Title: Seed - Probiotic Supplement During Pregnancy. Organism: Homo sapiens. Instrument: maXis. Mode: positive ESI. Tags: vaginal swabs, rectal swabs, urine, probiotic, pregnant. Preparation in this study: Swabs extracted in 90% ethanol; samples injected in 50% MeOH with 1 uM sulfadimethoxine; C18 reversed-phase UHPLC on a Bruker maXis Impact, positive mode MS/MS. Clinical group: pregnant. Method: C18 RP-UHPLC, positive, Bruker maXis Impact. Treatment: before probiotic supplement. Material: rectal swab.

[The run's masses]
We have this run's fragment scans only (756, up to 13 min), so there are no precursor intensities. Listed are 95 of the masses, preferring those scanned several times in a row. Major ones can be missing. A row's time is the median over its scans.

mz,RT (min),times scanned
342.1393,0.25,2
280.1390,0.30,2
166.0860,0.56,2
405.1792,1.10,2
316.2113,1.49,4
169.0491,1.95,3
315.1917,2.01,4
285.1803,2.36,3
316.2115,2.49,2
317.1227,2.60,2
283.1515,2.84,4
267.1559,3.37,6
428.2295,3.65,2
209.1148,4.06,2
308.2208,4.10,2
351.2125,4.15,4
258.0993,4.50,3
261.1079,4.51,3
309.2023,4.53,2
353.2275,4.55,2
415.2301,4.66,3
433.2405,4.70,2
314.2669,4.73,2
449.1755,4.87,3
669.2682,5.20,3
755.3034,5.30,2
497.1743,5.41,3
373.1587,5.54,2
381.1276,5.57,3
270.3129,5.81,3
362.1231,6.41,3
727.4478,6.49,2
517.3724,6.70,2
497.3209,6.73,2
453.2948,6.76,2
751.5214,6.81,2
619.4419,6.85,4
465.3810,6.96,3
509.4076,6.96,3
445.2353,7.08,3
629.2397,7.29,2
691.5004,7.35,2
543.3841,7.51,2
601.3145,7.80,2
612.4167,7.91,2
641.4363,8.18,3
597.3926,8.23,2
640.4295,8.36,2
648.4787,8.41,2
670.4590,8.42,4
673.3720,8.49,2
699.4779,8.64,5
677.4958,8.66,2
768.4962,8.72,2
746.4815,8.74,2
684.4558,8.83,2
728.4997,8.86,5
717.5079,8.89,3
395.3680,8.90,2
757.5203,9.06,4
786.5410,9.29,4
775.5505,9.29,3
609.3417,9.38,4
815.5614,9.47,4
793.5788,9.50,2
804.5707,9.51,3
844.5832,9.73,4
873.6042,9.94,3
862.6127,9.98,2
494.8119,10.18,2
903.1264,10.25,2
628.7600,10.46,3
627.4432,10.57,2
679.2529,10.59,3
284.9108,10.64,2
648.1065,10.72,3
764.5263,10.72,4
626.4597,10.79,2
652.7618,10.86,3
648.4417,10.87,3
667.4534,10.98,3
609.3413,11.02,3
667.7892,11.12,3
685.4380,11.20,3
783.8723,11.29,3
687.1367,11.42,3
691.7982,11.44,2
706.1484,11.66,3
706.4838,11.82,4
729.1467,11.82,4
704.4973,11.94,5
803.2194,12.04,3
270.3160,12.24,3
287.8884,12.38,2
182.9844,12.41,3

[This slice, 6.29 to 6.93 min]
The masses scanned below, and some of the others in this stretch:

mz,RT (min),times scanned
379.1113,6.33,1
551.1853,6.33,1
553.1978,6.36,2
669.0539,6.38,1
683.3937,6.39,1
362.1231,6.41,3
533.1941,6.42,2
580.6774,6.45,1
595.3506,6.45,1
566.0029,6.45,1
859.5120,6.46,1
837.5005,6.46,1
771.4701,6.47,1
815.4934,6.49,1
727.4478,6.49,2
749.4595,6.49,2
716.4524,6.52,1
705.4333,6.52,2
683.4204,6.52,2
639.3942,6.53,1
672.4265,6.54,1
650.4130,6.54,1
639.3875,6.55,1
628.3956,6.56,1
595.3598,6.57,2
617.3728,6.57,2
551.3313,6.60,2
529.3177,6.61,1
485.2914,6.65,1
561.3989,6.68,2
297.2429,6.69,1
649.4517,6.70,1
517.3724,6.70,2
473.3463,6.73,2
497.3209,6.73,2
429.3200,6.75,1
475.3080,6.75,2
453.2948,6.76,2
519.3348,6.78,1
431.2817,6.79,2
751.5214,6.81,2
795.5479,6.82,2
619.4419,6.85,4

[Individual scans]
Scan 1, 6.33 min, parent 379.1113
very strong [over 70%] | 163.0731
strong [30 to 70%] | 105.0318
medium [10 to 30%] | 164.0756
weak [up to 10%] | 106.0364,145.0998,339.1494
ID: Likely formula C20H20O6 ([M+Na]+, ion C20H20NaO6+). A better scan would help confirm this. Confidence 0.74.
Peak assignments: 163.0731 C8H12NaO2+

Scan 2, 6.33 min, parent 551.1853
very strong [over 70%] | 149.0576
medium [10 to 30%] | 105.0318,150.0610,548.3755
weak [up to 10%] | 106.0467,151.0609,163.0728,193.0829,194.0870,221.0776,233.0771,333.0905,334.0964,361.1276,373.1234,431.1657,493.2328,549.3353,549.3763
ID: Ion formula probably C30H31O10+. A better scan would help confirm this. Much of the strong signal is not assigned to this ion.

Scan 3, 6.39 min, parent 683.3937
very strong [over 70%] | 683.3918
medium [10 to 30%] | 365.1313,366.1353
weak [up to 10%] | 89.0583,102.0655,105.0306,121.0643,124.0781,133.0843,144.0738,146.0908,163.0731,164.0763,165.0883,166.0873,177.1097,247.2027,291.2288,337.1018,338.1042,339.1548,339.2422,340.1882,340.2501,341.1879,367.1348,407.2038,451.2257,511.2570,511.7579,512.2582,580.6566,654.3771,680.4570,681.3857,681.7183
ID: Small ions: 146.0908 C5H12N3O2+, 89.0583 C4H9O2+. Formula: undetermined. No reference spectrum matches.

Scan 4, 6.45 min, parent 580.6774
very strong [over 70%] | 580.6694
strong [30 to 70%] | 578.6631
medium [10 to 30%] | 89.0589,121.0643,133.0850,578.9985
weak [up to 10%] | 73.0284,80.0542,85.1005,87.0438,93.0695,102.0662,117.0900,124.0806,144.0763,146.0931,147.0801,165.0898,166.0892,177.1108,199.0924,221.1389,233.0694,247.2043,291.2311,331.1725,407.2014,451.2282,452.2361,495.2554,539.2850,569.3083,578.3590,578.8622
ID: Small ions: 89.0589 C4H9O2+, 87.0438 C4H7O2+, 73.0284 C3H5O2+. Often a marker: 89.0589 (polyethylene glycol unit); isomers are possible. Formula: undetermined. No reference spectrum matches.

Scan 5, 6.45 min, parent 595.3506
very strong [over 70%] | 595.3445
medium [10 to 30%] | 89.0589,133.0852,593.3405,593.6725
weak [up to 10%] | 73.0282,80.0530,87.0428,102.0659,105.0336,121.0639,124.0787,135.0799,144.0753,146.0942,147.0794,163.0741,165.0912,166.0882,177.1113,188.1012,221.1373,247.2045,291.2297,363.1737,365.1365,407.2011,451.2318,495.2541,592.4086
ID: Small ions: 144.0753 C5H10N3O2+, 89.0589 C4H9O2+, 87.0428 C4H7O2+, 73.0282 C3H5O2+. Often a marker: 89.0589 (polyethylene glycol unit); isomers are possible. Formula: undetermined. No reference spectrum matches.

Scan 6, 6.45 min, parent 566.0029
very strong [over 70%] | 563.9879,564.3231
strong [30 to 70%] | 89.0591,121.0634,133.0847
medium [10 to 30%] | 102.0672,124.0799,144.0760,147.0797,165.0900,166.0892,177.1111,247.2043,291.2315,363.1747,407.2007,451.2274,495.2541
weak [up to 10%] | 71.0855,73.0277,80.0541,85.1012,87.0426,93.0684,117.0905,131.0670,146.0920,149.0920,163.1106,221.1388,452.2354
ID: Small ions: 89.0591 C4H9O2+, 87.0426 C4H7O2+, 85.1012 C6H13+, 73.0277 C3H5O2+, 71.0855 C5H11+. Often a marker: 89.0591 (polyethylene glycol unit); isomers are possible. Formula: undetermined. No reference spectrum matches.

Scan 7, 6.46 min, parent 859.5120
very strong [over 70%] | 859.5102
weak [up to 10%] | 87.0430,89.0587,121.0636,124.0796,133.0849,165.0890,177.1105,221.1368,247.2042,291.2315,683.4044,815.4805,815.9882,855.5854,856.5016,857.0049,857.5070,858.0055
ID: Small ions: 89.0587 C4H9O2+, 87.0430 C4H7O2+. Often a marker: 89.0587 (polyethylene glycol unit); isomers are possible. Formula: undetermined. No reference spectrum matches.

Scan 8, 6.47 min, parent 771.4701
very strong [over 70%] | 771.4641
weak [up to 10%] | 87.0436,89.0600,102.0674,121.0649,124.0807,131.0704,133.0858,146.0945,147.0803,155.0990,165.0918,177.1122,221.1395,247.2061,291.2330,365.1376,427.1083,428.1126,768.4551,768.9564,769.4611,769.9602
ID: Small ions: 89.0600 C4H9O2+, 87.0436 C4H7O2+. Often a marker: 89.0600 (polyethylene glycol unit); isomers are possible. Formula: undetermined. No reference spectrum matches.

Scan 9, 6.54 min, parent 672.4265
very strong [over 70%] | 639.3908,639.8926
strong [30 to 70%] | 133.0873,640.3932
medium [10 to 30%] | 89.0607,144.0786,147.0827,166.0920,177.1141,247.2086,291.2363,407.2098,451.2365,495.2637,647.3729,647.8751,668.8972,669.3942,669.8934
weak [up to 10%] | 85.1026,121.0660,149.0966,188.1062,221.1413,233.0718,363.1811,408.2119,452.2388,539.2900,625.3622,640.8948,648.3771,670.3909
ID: Small ions: 89.0607 C4H9O2+, 85.1026 C6H13+. Often a marker: 89.0607 (polyethylene glycol unit); isomers are possible. Formula: undetermined. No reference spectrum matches.

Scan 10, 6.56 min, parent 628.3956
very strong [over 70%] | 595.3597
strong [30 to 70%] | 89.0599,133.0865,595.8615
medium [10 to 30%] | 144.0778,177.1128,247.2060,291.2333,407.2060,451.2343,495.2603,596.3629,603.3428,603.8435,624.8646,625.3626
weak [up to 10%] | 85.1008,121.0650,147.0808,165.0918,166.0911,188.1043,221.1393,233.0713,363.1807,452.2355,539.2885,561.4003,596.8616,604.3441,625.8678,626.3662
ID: Small ions: 89.0599 C4H9O2+, 85.1008 C6H13+. Often a marker: 89.0599 (polyethylene glycol unit); isomers are possible. Formula: undetermined. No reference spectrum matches.

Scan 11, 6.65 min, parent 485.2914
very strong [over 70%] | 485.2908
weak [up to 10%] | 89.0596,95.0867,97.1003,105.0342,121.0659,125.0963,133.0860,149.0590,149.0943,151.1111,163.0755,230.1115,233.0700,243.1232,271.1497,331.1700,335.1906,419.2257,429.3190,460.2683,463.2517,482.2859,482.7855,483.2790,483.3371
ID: Ion formula probably C22H46O9P+. A better scan would help confirm this.

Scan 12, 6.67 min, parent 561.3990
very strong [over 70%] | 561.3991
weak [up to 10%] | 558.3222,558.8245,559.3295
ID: Ion formula probably C28H58NaO9+. A better scan would help confirm this.

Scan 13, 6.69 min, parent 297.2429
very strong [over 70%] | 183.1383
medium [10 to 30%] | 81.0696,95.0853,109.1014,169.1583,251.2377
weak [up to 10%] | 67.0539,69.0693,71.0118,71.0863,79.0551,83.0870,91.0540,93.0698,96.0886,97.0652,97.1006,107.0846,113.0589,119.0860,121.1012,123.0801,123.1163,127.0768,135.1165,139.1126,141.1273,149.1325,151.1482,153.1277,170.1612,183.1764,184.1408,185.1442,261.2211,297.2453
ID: Likely formula C18H32O3 ([M+H]+, ion C18H33O3+). Confidence 0.85.
Peak assignments: 297.2453 C18H33O3+ (precursor) | 251.2377 C17H31O+ | 183.1383 C11H19O2+ | 169.1583 C11H21O+ | 135.1165 C10H15+ | 121.1012 C9H13+ | 113.0589 C6H9O2+ | 109.1014 C8H13+ | 107.0846 C8H11+ | 95.0853 C7H11+ | 93.0698 C7H9+ | 81.0696 C6H9+

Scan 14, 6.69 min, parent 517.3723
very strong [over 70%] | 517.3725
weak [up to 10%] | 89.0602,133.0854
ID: Likely formula C26H54O8 ([M+Na]+, ion C26H54NaO8+). This ion alone may not settle the call. Confidence 0.83.
Peak assignments: 517.3725 C26H54NaO8+ (precursor) | 133.0854 C6H13O3+ | 89.0602 C4H9O2+

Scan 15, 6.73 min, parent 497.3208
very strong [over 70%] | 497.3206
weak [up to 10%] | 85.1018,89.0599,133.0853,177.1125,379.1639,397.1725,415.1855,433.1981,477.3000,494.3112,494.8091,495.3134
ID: Small ions: 89.0599 C4H9O2+, 85.1018 C6H13+. Often a marker: 89.0599 (polyethylene glycol unit); isomers are possible. Formula: undetermined. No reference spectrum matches.

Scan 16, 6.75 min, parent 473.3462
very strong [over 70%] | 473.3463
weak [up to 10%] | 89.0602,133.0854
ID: Likely formula C24H50O7 ([M+Na]+, ion C24H50NaO7+). This ion alone may not settle the call. Confidence 0.86.

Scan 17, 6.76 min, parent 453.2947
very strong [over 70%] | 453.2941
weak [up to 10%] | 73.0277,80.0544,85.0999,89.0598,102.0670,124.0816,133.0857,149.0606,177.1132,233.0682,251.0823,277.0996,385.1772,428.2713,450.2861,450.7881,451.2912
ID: Small ions: 89.0598 C4H9O2+, 85.0999 C6H13+, 73.0277 C3H5O2+. Often a marker: 89.0598 (polyethylene glycol unit); isomers are possible. Formula: undetermined. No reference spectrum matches.

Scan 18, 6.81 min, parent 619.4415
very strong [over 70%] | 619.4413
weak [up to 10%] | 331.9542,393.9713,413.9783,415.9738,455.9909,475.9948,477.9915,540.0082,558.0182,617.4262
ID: Ion formula probably C31H64NaO10+. This ion alone may not settle the call.

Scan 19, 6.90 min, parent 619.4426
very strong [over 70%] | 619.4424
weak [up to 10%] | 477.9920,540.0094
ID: The ion is C31H64NaO10+. This ion alone may not settle the call.

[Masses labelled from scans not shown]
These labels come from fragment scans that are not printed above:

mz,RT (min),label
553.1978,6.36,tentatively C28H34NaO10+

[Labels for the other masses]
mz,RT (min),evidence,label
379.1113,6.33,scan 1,probably C20H20O6 [M+Na]+
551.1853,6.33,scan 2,tentatively C30H31O10+ (the spectrum may be mixed)
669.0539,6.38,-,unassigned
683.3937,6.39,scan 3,unassigned
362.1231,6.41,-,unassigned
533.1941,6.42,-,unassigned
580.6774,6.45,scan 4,unassigned
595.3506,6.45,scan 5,unassigned
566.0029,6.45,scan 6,unassigned
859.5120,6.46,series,"likely an ethoxylated polymer, in a series 44.026 Da apart in neutral mass"
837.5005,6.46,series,"likely an ethoxylated polymer, in a series 44.026 Da apart in neutral mass"
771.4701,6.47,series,"likely an ethoxylated polymer, in a series 44.026 Da apart in neutral mass"
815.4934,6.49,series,"likely an ethoxylated polymer, in a series 44.026 Da apart in neutral mass"
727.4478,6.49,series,"likely an ethoxylated polymer, in a series 44.026 Da apart in neutral mass"
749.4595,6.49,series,"likely an ethoxylated polymer, in a series 44.026 Da apart in neutral mass"
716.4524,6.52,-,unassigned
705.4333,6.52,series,"likely an ethoxylated polymer, in a series 44.026 Da apart in neutral mass"
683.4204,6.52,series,"likely an ethoxylated polymer, in a series 44.026 Da apart in neutral mass"
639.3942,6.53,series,"likely an ethoxylated polymer, in a series 44.026 Da apart in neutral mass"
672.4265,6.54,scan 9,unassigned
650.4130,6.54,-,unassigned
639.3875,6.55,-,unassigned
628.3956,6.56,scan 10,unassigned
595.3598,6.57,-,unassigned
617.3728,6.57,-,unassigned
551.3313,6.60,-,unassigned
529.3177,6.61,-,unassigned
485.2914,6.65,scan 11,tentatively C22H46O9P+
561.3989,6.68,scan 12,tentatively C28H58NaO9+
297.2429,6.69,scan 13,probably C18H32O3 [M+H]+
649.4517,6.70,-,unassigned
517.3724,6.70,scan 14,probably C26H54O8 [M+Na]+
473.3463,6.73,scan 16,probably C24H50O7 [M+Na]+
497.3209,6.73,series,"likely an ethoxylated polymer, in a series 44.026 Da apart in neutral mass"
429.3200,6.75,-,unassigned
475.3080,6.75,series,"likely an ethoxylated polymer, in a series 44.026 Da apart in neutral mass"
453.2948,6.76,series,"likely an ethoxylated polymer, in a series 44.026 Da apart in neutral mass"
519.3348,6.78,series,"likely an ethoxylated polymer, in a series 44.026 Da apart in neutral mass"
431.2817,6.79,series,"likely an ethoxylated polymer, in a series 44.026 Da apart in neutral mass"
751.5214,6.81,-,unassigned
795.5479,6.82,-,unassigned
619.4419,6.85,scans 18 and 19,tentatively C31H64NaO10+